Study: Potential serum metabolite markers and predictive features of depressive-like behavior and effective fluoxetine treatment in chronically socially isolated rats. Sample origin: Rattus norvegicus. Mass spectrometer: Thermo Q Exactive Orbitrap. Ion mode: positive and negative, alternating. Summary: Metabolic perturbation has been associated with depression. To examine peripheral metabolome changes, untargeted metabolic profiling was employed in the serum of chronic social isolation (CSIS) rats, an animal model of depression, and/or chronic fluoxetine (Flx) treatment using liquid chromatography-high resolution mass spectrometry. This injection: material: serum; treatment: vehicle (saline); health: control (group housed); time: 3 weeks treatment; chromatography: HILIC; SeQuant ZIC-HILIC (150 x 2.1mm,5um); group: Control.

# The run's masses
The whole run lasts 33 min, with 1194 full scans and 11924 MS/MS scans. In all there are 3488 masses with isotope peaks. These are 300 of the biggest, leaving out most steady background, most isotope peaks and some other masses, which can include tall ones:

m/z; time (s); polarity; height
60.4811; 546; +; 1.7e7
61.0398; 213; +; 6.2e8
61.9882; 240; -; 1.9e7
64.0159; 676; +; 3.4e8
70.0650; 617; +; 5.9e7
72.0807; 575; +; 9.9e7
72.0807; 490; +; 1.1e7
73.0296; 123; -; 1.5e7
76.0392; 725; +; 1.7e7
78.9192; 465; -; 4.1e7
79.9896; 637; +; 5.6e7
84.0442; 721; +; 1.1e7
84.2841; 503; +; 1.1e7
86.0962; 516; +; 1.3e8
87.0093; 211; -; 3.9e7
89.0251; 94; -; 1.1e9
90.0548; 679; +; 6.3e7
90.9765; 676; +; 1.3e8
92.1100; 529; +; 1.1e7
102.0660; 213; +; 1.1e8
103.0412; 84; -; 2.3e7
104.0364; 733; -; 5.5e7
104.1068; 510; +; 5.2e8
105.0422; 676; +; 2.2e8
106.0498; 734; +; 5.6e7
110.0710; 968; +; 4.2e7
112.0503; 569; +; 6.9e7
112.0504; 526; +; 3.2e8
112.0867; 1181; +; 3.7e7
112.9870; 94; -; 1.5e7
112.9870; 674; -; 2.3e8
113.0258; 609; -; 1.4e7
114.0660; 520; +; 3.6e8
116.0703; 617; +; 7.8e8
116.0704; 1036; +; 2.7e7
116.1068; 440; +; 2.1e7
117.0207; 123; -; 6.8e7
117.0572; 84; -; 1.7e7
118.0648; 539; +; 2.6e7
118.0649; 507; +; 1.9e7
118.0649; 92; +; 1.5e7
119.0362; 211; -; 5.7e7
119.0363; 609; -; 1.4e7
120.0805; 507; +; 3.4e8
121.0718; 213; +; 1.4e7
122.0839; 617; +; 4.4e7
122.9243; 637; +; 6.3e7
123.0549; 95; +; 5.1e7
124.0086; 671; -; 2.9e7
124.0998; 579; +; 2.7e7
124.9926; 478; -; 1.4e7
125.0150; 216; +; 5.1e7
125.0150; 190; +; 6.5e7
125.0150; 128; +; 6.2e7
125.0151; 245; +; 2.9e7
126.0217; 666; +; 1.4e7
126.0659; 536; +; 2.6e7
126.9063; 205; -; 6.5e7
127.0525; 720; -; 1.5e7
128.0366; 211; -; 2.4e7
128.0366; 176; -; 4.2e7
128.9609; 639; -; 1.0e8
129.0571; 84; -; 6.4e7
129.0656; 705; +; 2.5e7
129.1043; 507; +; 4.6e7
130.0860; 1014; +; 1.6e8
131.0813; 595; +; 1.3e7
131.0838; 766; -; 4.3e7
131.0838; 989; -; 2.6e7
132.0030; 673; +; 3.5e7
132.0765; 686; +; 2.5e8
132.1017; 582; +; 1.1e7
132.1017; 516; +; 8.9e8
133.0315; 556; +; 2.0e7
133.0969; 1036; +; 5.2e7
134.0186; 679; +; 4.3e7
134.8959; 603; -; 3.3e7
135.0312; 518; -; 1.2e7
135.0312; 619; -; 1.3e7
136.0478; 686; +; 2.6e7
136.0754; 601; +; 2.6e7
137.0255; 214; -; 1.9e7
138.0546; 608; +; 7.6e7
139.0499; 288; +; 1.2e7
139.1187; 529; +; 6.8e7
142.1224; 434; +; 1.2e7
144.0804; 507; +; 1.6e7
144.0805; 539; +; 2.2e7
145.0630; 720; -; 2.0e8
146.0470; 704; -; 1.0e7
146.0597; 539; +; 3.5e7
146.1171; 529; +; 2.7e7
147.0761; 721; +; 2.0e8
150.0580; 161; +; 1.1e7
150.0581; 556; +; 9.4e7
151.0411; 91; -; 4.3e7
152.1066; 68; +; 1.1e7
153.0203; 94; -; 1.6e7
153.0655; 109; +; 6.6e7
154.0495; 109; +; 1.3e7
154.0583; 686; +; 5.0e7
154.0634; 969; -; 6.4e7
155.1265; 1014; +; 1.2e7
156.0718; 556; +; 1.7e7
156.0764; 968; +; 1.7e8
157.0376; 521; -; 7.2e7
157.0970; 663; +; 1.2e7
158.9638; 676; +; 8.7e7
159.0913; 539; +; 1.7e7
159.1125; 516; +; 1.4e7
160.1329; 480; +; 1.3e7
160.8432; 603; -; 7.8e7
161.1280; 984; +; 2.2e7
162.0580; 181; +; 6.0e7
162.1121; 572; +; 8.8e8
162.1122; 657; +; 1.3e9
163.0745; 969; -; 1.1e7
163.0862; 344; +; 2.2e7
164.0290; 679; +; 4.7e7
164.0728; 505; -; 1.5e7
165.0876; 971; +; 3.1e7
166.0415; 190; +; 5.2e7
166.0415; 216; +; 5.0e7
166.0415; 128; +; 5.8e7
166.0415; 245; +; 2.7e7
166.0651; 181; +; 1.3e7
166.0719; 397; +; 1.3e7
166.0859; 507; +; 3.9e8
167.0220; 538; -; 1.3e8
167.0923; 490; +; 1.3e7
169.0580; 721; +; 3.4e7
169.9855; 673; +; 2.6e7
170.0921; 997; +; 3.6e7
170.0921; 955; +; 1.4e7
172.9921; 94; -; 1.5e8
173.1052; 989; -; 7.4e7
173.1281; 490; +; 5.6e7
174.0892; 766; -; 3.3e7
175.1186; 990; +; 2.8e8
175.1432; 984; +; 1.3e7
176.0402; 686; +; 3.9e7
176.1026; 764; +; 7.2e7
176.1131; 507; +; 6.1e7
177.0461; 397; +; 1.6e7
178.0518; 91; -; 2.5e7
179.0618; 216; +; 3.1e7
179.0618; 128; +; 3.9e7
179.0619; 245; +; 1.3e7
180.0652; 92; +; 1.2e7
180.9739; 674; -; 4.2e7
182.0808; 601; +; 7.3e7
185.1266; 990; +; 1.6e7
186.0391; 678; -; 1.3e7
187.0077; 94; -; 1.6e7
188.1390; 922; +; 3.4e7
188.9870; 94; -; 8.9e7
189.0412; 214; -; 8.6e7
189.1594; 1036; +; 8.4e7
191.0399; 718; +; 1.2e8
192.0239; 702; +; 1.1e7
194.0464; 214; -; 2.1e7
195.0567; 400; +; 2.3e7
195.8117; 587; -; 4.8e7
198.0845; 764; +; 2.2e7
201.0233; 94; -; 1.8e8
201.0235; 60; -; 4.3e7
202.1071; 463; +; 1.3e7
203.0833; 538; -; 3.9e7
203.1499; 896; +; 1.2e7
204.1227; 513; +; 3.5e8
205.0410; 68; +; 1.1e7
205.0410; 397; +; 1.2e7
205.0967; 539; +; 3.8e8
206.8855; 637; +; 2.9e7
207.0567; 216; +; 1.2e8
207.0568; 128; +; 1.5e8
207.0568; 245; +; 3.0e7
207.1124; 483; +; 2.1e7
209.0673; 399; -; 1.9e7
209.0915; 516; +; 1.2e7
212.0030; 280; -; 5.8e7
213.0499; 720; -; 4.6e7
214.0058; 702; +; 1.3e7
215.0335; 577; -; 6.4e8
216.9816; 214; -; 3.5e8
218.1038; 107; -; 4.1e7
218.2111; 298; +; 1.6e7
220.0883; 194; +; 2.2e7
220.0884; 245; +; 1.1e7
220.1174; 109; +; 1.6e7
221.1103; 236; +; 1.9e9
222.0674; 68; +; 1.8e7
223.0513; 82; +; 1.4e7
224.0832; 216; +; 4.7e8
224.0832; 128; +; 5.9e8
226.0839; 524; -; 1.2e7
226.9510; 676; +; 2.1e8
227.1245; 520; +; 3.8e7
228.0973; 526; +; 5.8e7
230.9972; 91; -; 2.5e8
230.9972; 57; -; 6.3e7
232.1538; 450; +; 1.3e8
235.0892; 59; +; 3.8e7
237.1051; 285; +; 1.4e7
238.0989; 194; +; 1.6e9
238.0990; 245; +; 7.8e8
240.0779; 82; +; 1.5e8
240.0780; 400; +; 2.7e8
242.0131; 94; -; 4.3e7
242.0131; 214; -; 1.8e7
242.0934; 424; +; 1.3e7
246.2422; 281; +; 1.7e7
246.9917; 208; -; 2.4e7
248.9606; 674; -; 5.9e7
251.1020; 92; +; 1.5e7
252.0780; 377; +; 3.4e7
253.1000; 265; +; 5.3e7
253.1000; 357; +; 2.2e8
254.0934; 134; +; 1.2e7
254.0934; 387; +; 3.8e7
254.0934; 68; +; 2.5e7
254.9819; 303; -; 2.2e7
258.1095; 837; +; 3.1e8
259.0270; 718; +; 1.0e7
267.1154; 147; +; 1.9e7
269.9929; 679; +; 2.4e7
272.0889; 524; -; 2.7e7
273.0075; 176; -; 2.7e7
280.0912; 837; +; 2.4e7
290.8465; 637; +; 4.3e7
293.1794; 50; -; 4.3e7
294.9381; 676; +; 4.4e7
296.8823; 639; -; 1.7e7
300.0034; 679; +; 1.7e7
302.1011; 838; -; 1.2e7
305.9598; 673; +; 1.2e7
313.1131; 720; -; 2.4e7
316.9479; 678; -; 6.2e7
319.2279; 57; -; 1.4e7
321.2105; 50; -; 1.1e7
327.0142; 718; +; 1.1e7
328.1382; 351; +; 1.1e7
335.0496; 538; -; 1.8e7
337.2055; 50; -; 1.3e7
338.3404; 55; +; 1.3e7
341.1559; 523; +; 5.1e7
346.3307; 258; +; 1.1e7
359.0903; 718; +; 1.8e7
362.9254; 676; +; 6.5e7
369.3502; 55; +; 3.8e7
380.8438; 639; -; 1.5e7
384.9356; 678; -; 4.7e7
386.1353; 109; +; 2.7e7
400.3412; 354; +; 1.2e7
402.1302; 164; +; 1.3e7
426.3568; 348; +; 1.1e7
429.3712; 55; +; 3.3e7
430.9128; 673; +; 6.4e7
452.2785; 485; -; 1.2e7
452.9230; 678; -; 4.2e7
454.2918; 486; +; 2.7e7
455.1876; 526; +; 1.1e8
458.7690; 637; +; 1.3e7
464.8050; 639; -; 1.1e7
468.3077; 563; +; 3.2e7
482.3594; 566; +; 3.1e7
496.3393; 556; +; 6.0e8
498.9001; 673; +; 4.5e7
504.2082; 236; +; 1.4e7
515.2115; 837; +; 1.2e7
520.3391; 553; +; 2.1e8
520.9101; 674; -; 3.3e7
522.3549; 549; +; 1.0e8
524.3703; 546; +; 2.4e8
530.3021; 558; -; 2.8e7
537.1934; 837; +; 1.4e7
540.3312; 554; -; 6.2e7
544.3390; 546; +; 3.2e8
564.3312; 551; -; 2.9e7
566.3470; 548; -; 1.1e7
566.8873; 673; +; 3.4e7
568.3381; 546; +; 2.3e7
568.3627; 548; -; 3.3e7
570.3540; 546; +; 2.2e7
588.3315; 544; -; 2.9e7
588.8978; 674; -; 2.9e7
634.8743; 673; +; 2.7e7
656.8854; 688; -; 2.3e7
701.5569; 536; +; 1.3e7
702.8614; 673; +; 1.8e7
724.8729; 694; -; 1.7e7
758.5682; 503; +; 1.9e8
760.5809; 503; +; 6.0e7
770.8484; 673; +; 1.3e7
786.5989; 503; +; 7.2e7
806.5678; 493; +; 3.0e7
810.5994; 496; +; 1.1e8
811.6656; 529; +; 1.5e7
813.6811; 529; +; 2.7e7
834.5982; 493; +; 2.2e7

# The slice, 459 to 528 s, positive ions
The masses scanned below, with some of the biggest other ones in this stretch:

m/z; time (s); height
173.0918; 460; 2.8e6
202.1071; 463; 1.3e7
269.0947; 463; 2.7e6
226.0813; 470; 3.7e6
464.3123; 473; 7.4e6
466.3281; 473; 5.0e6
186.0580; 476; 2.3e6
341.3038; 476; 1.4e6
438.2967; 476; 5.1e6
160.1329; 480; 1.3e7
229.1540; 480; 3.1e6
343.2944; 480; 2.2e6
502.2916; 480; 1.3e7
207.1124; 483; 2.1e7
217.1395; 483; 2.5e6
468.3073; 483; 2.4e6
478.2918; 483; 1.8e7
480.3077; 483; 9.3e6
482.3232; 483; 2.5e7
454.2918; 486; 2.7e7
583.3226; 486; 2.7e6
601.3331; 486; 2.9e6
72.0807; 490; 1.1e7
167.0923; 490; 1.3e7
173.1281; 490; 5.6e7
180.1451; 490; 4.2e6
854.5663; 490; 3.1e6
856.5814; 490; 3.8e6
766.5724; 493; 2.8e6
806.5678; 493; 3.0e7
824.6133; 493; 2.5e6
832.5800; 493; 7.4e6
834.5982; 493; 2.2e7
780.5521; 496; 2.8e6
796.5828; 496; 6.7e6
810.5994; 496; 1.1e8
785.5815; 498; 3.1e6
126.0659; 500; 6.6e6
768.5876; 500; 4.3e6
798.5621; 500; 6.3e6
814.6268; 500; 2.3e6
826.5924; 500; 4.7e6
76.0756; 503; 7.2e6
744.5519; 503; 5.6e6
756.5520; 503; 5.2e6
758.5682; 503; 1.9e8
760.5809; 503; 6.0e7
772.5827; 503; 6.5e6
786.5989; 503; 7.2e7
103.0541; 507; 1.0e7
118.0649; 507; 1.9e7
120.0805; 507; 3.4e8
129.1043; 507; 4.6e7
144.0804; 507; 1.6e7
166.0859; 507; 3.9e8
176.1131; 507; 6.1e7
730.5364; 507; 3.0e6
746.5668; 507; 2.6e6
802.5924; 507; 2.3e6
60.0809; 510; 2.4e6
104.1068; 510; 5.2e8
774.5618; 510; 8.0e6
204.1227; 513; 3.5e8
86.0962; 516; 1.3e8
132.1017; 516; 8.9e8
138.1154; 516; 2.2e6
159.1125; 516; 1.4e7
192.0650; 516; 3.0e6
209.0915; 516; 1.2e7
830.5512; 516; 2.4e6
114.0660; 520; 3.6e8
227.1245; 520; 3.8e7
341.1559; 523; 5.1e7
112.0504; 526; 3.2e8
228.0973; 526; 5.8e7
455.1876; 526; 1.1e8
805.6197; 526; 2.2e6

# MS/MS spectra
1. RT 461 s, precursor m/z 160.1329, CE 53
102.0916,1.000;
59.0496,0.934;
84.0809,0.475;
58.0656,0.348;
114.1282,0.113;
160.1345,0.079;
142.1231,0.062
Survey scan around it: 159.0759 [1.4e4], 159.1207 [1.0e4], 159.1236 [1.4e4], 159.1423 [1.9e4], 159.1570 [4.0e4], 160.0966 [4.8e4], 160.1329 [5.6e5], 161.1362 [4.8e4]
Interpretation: Ion formula C8H18NO2+; adduct and structure open.
Peaks: 58.0656 C3H8N+; 59.0496 C3H7O+; 84.0809 C5H10N+; 102.0916 C5H12NO+; 114.1282 C7H16N+; 142.1231 C8H16NO+; 160.1345 precursor

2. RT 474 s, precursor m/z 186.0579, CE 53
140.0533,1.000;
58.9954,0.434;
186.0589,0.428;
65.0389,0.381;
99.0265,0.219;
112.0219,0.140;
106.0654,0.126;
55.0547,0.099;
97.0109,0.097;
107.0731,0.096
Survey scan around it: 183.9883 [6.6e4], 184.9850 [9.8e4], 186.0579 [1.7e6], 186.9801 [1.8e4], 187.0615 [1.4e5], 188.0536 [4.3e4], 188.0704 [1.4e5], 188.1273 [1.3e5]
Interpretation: Likely formula C8H11NO2S ([M+H]+, ion C8H12NO2S+). Likely class: Azoles.
Peaks: 55.0547 C4H7+; 58.9954 C2H3S+; 65.0389 C5H5+; 97.0109 C5H5S+; 99.0265 C5H7S+; 106.0654 C7H8N+; 112.0219 C5H6NS+; 140.0533 C7H10NS+; 186.0589 precursor

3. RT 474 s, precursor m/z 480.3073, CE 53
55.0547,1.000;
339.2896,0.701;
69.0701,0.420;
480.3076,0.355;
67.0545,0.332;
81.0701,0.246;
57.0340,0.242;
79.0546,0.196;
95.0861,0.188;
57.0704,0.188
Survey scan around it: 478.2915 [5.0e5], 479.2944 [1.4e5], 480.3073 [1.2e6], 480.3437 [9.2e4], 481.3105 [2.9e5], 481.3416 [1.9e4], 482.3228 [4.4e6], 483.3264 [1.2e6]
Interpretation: [M+H]+ of LPE 18:1, C23H46NO7P (rule-based lipid annotation). The chain is known only by its carbons and double bonds.
Peaks: 55.0547 C4H7+; 57.0340 C3H5O+; 57.0704 C4H9+; 67.0545 C5H7+; 69.0701 C5H9+; 79.0546 C6H7+; 81.0701 C6H9+; 95.0861 C7H11+; 339.2896 C21H39O3+; 480.3076 precursor

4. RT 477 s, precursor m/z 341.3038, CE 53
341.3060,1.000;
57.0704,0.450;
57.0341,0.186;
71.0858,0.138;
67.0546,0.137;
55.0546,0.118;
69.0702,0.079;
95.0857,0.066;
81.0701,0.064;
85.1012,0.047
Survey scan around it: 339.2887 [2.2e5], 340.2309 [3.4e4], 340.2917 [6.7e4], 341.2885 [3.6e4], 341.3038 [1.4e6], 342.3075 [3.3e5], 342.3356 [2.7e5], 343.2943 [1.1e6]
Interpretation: Ion formula C21H41O3+; adduct and structure open.
Peaks: 55.0546 C4H7+; 57.0341 C3H5O+; 57.0704 C4H9+; 67.0546 C5H7+; 69.0702 C5H9+; 71.0858 C5H11+; 81.0701 C6H9+; 85.1012 C6H13+; 95.0857 C7H11+; 341.3060 precursor

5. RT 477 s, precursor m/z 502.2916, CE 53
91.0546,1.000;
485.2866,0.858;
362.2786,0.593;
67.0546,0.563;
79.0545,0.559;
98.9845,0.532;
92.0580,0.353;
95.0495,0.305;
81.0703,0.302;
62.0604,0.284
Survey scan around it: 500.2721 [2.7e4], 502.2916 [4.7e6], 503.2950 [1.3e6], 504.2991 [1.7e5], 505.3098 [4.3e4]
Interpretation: Formula: undetermined. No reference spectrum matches.

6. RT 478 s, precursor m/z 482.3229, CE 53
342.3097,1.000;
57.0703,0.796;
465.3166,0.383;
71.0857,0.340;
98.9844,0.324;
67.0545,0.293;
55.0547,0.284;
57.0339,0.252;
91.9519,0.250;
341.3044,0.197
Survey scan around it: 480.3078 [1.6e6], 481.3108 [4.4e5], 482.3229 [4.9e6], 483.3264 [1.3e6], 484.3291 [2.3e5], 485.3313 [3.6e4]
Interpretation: Ion formula C23H49NO7P+; adduct and structure open.
Peaks: 55.0547 C4H7+; 57.0339 C3H5O+; 57.0703 C4H9+; 67.0545 C5H7+; 71.0857 C5H11+; 98.9844 H4O4P+

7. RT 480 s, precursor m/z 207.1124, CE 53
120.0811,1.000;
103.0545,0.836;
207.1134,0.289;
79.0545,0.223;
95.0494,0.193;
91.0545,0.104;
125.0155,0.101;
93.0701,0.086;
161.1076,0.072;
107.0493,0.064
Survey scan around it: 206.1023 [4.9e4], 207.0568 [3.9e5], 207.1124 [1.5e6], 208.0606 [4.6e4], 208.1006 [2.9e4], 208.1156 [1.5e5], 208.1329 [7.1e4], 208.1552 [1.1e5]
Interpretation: Likely formula C11H14N2O2 ([M+H]+, ion C11H15N2O2+). Likely class: Carboxylic acids and derivatives.
Ranked candidates for C11H14N2O2 [M+H]+: CC(N)=NC(Cc1ccccc1)C(=O)O (in silico) 17%; none of these 83%
Peaks: 79.0545 C6H7+; 91.0545 C7H7+; 93.0701 C7H9+; 95.0494 C6H7O+; 103.0545 C8H7+; 107.0493 C7H7O+; 120.0811 C8H10N+; 161.1076 C10H13N2+; 207.1134 precursor

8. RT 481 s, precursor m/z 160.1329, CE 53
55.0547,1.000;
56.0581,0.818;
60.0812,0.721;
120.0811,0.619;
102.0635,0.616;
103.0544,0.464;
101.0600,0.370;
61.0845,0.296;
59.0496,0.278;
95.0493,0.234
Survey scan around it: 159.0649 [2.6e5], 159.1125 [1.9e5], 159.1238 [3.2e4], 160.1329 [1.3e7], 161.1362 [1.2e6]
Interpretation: Ion formula C8H18NO2+; adduct and structure open. Some main peaks are unassigned, so the spectrum may be mixed.

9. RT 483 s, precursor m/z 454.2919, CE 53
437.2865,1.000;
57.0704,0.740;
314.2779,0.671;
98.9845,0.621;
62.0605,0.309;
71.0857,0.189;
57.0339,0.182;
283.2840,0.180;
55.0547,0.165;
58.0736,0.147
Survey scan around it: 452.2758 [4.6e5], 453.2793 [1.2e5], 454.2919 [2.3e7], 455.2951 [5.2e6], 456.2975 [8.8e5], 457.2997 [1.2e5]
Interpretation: Ion formula C21H45NO7P+; adduct and structure open.
Peaks: 55.0547 C4H7+; 57.0339 C3H5O+; 57.0704 C4H9+; 62.0605 C2H8NO+; 71.0857 C5H11+; 98.9845 H4O4P+

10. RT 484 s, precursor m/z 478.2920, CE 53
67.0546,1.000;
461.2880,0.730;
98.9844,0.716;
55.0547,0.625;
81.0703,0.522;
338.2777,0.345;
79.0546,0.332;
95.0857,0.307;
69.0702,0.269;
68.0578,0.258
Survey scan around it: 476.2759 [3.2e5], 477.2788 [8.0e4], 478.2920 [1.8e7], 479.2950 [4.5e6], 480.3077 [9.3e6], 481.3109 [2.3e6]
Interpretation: Likely the lipid LPE 18:2 (C23H44NO7P, [M+H]+).
Peaks: 55.0547 C4H7+; 67.0546 C5H7+; 69.0702 C5H9+; 79.0546 C6H7+; 81.0703 C6H9+; 95.0857 C7H11+; 98.9844 H4O4P+

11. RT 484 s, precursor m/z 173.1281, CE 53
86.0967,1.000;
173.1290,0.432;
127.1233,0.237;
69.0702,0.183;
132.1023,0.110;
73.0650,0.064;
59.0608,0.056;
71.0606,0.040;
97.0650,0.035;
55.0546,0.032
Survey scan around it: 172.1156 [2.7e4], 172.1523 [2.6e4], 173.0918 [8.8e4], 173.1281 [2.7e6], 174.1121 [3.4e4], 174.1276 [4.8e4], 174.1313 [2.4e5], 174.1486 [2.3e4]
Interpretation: Likely formula C8H16N2O2 ([M+H]+, ion C8H17N2O2+).
Ranked candidates for C8H16N2O2 [M+H]+: CC(N)=NC(CC(C)C)C(=O)O (in silico) 13%; none of these 87%
Peaks: 59.0608 C2H7N2+; 69.0702 C5H9+; 73.0650 C4H9O+; 86.0967 C5H12N+; 127.1233 C7H15N2+; 132.1023 C6H14NO2+; 173.1290 precursor

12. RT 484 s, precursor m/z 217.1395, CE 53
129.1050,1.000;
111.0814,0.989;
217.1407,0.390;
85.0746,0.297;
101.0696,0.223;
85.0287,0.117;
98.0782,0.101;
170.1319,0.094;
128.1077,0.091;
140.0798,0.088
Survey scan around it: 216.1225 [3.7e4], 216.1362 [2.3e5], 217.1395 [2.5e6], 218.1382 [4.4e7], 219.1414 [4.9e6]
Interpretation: Formula: undetermined. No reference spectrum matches.

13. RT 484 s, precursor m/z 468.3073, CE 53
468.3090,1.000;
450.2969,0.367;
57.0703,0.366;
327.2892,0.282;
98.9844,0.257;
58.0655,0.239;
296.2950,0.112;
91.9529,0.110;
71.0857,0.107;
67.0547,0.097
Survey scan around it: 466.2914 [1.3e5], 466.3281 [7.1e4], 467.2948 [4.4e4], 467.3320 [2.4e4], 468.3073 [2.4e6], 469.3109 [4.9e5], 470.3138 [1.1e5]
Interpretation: LPE 17:0, C22H46NO7P, [M+H]+; lysophosphatidylethanolamine by its class-specific fragments.
Peaks: 57.0703 C4H9+; 58.0655 C3H8N+; 67.0547 C5H7+; 71.0857 C5H11+; 98.9844 H4O4P+; 296.2950 C19H38NO+; 327.2892 C20H39O3+; 468.3090 precursor

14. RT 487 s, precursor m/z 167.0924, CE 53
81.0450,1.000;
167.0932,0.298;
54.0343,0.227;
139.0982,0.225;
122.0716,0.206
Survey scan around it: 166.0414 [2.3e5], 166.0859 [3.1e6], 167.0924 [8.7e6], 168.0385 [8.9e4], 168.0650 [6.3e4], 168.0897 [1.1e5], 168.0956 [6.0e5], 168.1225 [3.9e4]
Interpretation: Ion formula C7H11N4O+; adduct and structure open. Likely class: Diazines.
Peaks: 54.0343 C3H4N+; 81.0450 C4H5N2+; 122.0716 C6H8N3+; 139.0982 C6H11N4+; 167.0932 precursor

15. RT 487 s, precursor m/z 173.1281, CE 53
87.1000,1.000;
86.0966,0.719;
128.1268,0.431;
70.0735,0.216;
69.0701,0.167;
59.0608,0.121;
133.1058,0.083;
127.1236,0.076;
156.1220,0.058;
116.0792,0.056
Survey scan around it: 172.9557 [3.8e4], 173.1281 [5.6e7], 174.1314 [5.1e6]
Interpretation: Likely formula C8H16N2O2 ([M+H]+, ion C8H17N2O2+). Some main peaks are unassigned, so the spectrum may be mixed.

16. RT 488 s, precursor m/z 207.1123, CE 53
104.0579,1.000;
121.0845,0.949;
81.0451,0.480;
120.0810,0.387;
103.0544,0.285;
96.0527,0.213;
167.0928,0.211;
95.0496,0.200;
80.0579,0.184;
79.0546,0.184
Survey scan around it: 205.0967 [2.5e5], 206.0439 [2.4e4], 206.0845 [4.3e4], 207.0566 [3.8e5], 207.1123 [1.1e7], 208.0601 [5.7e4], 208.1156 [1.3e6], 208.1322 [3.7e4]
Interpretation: Ion formula C11H15N2O2+; adduct and structure open. Likely class: Carboxylic acids and derivatives.
Peaks: 79.0546 C6H7+; 81.0451 C4H5N2+; 95.0496 C6H7O+; 103.0544 C8H7+; 120.0810 C8H10N+

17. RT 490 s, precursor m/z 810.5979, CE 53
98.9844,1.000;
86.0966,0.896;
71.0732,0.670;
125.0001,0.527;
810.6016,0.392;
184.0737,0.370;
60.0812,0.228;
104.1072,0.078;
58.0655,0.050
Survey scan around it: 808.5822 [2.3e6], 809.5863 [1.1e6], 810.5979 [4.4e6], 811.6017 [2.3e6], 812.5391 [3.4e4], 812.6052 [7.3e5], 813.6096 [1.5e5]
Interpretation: [M+H]+ of PC 38:4, C46H84NO8P.
Peaks: 58.0655 C3H8N+; 60.0812 C3H10N+; 86.0966 C5H12N+; 98.9844 H4O4P+; 104.1072 C5H14NO+; 125.0001 C2H6O4P+; 184.0737 C5H15NO4P+; 810.6016 precursor

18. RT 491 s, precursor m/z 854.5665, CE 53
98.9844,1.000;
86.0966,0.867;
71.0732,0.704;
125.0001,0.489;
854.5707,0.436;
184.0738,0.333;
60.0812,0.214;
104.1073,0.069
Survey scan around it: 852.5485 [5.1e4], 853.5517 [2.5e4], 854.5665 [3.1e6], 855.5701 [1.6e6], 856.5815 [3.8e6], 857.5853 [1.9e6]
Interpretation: [M+H]+ of PC 42:10, C50H80NO8P.
Peaks: 60.0812 C3H10N+; 86.0966 C5H12N+; 98.9844 H4O4P+; 104.1073 C5H14NO+; 125.0001 C2H6O4P+; 184.0738 C5H15NO4P+; 854.5707 precursor

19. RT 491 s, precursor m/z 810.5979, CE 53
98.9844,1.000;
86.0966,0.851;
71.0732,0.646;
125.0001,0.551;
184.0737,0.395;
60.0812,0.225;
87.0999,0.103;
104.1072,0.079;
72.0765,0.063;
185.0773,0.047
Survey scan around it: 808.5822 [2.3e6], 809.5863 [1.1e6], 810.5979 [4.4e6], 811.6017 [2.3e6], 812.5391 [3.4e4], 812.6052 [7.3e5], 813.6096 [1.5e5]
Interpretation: [M+H]+ of PC 38:4, C46H84NO8P.
Peaks: 60.0812 C3H10N+; 86.0966 C5H12N+; 98.9844 H4O4P+; 104.1072 C5H14NO+; 125.0001 C2H6O4P+; 184.0737 C5H15NO4P+

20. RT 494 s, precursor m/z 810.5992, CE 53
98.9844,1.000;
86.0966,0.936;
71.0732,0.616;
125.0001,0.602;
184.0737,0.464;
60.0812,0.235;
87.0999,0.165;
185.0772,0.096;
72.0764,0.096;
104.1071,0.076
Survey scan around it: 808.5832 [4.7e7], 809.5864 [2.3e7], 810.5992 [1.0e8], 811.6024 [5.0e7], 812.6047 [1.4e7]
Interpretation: [M+H]+ of PC 38:4, C46H84NO8P.
Peaks: 60.0812 C3H10N+; 86.0966 C5H12N+; 98.9844 H4O4P+; 104.1071 C5H14NO+; 125.0001 C2H6O4P+; 184.0737 C5H15NO4P+

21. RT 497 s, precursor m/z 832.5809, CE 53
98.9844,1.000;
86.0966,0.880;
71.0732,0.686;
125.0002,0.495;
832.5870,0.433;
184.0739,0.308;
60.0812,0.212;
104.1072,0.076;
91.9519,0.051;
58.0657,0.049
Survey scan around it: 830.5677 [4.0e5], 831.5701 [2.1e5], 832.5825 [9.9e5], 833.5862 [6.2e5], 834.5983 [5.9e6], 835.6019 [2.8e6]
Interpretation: Appears at about the same time as scan 17, and together they fit one molecule, C46H84NO8P, as [M+H]+ there and [M+Na]+ here. [M+Na]+ of PC 38:4, C46H84NO8P. This ion alone may not settle the call.
Peaks: 58.0657 C3H8N+; 60.0812 C3H10N+; 86.0966 C5H12N+; 104.1072 C5H14NO+; 832.5870 precursor

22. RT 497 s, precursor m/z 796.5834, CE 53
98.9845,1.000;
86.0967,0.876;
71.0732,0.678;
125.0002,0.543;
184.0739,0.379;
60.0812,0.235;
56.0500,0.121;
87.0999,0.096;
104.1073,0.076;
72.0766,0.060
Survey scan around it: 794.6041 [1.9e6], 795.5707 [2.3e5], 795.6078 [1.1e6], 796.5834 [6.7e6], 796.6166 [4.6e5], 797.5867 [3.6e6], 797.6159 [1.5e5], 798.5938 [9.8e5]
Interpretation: Tentative composition C45H83NO8P+.
Peaks: 56.0500 C3H6N+; 60.0812 C3H10N+; 86.0967 C5H12N+; 98.9845 H4O4P+; 104.1073 C5H14NO+; 125.0002 C2H6O4P+; 184.0739 C5H15NO4P+

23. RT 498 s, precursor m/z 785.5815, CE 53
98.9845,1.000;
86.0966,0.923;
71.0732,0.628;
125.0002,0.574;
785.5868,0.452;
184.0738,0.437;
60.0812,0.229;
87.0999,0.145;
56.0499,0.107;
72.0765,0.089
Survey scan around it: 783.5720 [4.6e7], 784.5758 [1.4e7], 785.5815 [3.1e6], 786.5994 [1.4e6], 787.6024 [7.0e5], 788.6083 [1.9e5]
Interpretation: Formula: undetermined. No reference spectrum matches.

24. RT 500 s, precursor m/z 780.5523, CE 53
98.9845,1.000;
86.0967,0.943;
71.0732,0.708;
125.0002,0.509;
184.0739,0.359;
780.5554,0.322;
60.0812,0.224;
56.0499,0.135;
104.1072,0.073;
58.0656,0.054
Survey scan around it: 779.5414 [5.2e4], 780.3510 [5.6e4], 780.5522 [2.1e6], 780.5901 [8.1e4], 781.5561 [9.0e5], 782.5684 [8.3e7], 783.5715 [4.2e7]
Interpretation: Ion formula C44H79NO8P+; adduct and structure open. Likely class: Glycerophospholipids.
Peaks: 56.0499 C3H6N+; 58.0656 C3H8N+; 60.0812 C3H10N+; 86.0967 C5H12N+; 98.9845 H4O4P+; 104.1072 C5H14NO+; 125.0002 C2H6O4P+; 184.0739 C5H15NO4P+; 780.5554 precursor

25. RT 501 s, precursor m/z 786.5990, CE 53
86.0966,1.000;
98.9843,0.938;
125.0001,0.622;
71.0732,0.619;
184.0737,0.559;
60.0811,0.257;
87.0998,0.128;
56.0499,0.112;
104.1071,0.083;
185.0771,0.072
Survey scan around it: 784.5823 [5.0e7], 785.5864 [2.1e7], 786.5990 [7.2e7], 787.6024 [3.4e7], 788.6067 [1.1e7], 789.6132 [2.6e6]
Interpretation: [M+H]+ of PC 36:2, C44H84NO8P (rule-based lipid annotation). Sum composition; the individual chains are not resolved.
Peaks: 56.0499 C3H6N+; 60.0811 C3H10N+; 86.0966 C5H12N+; 98.9843 H4O4P+; 104.1071 C5H14NO+; 125.0001 C2H6O4P+; 184.0737 C5H15NO4P+

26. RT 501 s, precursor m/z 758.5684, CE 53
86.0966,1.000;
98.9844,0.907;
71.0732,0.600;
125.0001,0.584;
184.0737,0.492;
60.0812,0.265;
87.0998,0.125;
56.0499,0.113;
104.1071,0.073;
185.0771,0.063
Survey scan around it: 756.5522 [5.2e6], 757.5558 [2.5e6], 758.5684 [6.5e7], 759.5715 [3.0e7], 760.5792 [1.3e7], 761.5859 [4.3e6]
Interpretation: PC 34:2, C42H80NO8P, [M+H]+ (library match). Sum composition; the individual chains are not resolved. Class: phosphatidylcholine.
Peaks: 86.0966 C5H12N+; 98.9844 H4O4P+; 104.1071 C5H14NO+; 125.0001 C2H6O4P+; 184.0737 C5H15NO4P+

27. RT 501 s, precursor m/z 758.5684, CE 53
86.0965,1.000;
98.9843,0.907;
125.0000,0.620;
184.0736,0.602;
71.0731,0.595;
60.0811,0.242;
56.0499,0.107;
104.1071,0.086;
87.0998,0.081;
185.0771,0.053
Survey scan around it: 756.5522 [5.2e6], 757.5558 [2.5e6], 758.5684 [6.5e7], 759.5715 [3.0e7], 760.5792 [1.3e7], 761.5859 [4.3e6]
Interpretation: phosphatidylcholine; PC 34:2; C42H80NO8P; [M+H]+. Sum composition; the individual chains are not resolved.
Peaks: 56.0499 C3H6N+; 60.0811 C3H10N+; 86.0965 C5H12N+; 98.9843 H4O4P+; 104.1071 C5H14NO+; 125.0000 C2H6O4P+; 184.0736 C5H15NO4P+

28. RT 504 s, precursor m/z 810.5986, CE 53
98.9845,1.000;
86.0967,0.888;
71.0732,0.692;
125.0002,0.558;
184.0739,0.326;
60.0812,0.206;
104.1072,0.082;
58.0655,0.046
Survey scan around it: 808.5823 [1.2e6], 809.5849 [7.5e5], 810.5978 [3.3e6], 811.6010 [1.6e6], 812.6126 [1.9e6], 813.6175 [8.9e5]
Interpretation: [M+H]+ of PC 38:4, C46H84NO8P.
Peaks: 58.0655 C3H8N+; 60.0812 C3H10N+; 86.0967 C5H12N+; 98.9845 H4O4P+; 104.1072 C5H14NO+; 125.0002 C2H6O4P+; 184.0739 C5H15NO4P+

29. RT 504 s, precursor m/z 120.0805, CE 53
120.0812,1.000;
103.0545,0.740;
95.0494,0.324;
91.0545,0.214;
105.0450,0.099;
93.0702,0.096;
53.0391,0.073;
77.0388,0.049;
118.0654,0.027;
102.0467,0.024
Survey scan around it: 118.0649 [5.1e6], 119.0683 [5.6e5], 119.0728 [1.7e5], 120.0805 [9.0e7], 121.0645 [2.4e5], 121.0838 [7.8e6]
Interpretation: Ion formula C8H10N+; adduct and structure open. Possibly formed in the source.
Peaks: 53.0391 C4H5+; 77.0388 C6H5+; 91.0545 C7H7+; 93.0702 C7H9+; 103.0545 C8H7+; 120.0812 precursor

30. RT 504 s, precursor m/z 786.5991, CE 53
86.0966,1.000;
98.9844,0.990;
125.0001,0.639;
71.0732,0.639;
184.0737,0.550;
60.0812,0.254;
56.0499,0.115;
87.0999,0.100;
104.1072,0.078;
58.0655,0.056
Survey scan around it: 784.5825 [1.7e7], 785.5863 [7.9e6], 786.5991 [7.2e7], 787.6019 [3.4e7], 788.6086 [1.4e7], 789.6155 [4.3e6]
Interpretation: Fragments are those of a phosphatidylcholine. Mass fits PC 36:2, C44H84NO8P, as [M+H]+. Sum composition; the individual chains are not resolved.
Peaks: 56.0499 C3H6N+; 58.0655 C3H8N+; 60.0812 C3H10N+; 86.0966 C5H12N+; 98.9844 H4O4P+; 104.1072 C5H14NO+; 125.0001 C2H6O4P+; 184.0737 C5H15NO4P+

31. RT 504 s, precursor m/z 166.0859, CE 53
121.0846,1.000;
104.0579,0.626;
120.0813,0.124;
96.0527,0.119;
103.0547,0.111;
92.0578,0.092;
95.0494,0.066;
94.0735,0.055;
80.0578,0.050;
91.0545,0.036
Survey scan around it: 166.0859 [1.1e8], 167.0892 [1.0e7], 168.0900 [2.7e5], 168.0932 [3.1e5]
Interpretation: Ion formula C9H12NO2+; adduct and structure open. Some main peaks are unassigned, so the spectrum may be mixed.

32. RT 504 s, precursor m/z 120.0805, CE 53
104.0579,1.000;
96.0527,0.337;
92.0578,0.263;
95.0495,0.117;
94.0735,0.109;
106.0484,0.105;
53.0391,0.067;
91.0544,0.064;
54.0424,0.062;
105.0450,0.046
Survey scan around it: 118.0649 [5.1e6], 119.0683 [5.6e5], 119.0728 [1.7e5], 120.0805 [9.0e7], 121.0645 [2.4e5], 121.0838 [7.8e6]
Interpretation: Appears at about the same time as scan 31, which has this ion among its fragments, so it may be a piece broken off in the ion source. Without that clue: Ion formula C8H10N+; adduct and structure open. Possibly formed in the source. Some main peaks are unassigned, so the spectrum may be mixed.

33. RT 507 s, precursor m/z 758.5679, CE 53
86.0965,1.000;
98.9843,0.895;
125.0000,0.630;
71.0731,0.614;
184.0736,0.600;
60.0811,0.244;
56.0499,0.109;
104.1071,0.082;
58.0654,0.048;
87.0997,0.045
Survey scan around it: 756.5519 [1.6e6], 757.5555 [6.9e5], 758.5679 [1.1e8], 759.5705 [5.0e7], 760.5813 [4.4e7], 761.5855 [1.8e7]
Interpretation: Fragments are those of a phosphatidylcholine. Mass fits PC 34:2, C42H80NO8P, as [M+H]+. Only the total of carbons and double bonds is known.
Peaks: 56.0499 C3H6N+; 58.0654 C3H8N+; 60.0811 C3H10N+; 86.0965 C5H12N+; 98.9843 H4O4P+; 104.1071 C5H14NO+; 125.0000 C2H6O4P+; 184.0736 C5H15NO4P+

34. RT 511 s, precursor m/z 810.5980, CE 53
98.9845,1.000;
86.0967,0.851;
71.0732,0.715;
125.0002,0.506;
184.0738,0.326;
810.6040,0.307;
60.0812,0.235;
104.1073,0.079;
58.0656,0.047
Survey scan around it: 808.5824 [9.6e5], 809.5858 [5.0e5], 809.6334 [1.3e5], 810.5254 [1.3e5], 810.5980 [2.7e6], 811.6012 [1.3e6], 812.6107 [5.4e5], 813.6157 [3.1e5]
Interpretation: [M+H]+ of PC 38:4, C46H84NO8P.
Peaks: 58.0656 C3H8N+; 60.0812 C3H10N+; 86.0967 C5H12N+; 98.9845 H4O4P+; 104.1073 C5H14NO+; 125.0002 C2H6O4P+; 184.0738 C5H15NO4P+; 810.6040 precursor

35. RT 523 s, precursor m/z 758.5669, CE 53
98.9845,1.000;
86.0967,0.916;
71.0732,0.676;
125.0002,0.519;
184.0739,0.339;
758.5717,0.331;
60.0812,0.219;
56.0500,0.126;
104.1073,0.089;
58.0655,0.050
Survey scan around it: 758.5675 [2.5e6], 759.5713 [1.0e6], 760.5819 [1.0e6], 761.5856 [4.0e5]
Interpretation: Lipid PC 34:2 (C42H80NO8P, [M+H]+), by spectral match. Sum composition; the individual chains are not resolved.
Peaks: 86.0967 C5H12N+; 98.9845 H4O4P+; 104.1073 C5H14NO+; 125.0002 C2H6O4P+; 184.0739 C5H15NO4P+; 758.5717 precursor

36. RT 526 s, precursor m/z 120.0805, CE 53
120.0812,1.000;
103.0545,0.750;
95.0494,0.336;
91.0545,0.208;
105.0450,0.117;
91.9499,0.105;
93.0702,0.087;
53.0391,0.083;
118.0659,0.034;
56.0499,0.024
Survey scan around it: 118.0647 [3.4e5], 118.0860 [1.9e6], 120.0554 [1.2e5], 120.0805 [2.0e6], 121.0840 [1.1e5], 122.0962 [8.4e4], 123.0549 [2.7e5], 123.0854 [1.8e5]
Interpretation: This mass peaks at the same time as that of scan 31, which has this ion among its fragments, so it may be a piece broken off in the ion source. Going by this scan only: Ion formula C8H10N+; adduct and structure open.
Peaks: 53.0391 C4H5+; 91.0545 C7H7+; 93.0702 C7H9+; 103.0545 C8H7+; 120.0812 precursor

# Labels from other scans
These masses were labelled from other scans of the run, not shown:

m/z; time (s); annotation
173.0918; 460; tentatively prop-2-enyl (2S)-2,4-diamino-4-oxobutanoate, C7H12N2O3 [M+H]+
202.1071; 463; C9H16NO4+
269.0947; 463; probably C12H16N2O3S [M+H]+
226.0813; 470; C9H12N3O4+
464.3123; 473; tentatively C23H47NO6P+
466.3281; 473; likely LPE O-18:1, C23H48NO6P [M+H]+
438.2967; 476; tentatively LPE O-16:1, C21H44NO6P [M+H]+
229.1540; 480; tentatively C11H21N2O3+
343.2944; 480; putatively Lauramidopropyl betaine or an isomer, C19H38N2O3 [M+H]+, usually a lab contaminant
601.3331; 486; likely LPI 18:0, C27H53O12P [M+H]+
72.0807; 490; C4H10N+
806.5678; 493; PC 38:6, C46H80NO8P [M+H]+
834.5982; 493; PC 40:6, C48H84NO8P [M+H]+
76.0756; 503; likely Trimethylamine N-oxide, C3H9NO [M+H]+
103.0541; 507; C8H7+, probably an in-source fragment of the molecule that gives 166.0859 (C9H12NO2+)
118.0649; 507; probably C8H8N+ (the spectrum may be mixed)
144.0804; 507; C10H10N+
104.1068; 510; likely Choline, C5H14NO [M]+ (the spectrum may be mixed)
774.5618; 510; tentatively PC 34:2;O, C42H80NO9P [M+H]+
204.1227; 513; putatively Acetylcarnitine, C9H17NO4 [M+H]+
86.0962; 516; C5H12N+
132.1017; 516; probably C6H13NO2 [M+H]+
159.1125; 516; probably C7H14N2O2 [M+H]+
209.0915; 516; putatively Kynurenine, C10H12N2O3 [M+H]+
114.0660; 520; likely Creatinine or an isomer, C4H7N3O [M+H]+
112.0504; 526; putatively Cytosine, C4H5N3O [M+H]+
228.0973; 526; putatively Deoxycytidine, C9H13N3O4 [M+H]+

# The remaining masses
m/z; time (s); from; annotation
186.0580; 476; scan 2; probably C8H11NO2S [M+H]+
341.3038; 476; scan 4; C21H41O3+
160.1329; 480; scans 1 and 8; C8H18NO2+
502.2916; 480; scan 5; unknown
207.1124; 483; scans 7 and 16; probably C11H14N2O2 [M+H]+
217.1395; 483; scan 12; unknown
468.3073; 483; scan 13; LPE 17:0, C22H46NO7P [M+H]+
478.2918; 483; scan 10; likely LPE 18:2, C23H44NO7P [M+H]+
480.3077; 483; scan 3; LPE 18:1, C23H46NO7P [M+H]+
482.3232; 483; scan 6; C23H49NO7P+
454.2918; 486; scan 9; C21H45NO7P+
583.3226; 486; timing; probably [M+H-H2O]+ of the molecule that gives 601.3331 (likely LPI 18:0)
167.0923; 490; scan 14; C7H11N4O+
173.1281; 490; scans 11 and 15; probably C8H16N2O2 [M+H]+
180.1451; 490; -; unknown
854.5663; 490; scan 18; PC 42:10, C50H80NO8P [M+H]+
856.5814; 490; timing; probably [M+Na]+ of the molecule that gives 834.5982 (PC 40:6)
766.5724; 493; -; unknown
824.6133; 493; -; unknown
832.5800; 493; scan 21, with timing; probably [M+Na]+ of the molecule that gives 810.5994 (PC 38:4)
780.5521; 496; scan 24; C44H79NO8P+
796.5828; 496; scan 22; tentatively C45H83NO8P+
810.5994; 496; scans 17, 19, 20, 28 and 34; PC 38:4, C46H84NO8P [M+H]+
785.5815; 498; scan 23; unknown
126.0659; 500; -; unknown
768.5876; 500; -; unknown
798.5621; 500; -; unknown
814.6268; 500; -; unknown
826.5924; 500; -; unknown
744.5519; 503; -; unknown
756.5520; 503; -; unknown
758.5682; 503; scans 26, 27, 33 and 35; putatively PC 34:2, C42H80NO8P [M+H]+
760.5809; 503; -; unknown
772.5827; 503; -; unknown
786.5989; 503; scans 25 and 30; PC 36:2, C44H84NO8P [M+H]+
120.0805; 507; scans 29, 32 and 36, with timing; C8H10N+, probably an in-source fragment of the molecule that gives 166.0859 (C9H12NO2+)
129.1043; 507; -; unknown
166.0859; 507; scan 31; probably C9H12NO2+ (the spectrum may be mixed)
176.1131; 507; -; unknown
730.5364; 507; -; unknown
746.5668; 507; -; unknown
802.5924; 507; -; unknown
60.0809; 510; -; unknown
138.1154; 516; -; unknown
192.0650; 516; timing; probably [M+H-NH3]+ of the molecule that gives 209.0915 (putatively Kynurenine)
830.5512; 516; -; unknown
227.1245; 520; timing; probably [2M+H]+ of the molecule that gives 114.0660 (likely Creatinine or an isomer)
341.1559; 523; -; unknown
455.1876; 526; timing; probably [2M+H]+ of the molecule that gives 228.0973 (putatively Deoxycytidine)
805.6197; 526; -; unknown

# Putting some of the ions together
- At 486 s, 2 masses probably come from one molecule, likely LPI 18:0 (C27H53O12P): 601.3331 [M+H]+ and 583.3226 [M+H-H2O]+.
- At 493 s, 2 masses probably come from one molecule, PC 40:6 (C48H84NO8P): 834.5982 [M+H]+ and 856.5814 [M+Na]+.
- At 496 s, 2 masses probably come from one molecule, PC 38:4 (C46H84NO8P): 810.5994 [M+H]+ and 832.5800 [M+Na]+.
- At 516 s, 2 masses probably come from one molecule, putatively Kynurenine (C10H12N2O3): 209.0915 [M+H]+ and 192.0650 [M+H-NH3]+.
- At 520 s, 2 masses probably come from one molecule, likely Creatinine or an isomer (C4H7N3O): 114.0660 [M+H]+ and 227.1245 [2M+H]+.
- At 526 s, 2 masses probably come from one molecule, putatively Deoxycytidine (C9H13N3O4): 228.0973 [M+H]+ and 455.1876 [2M+H]+.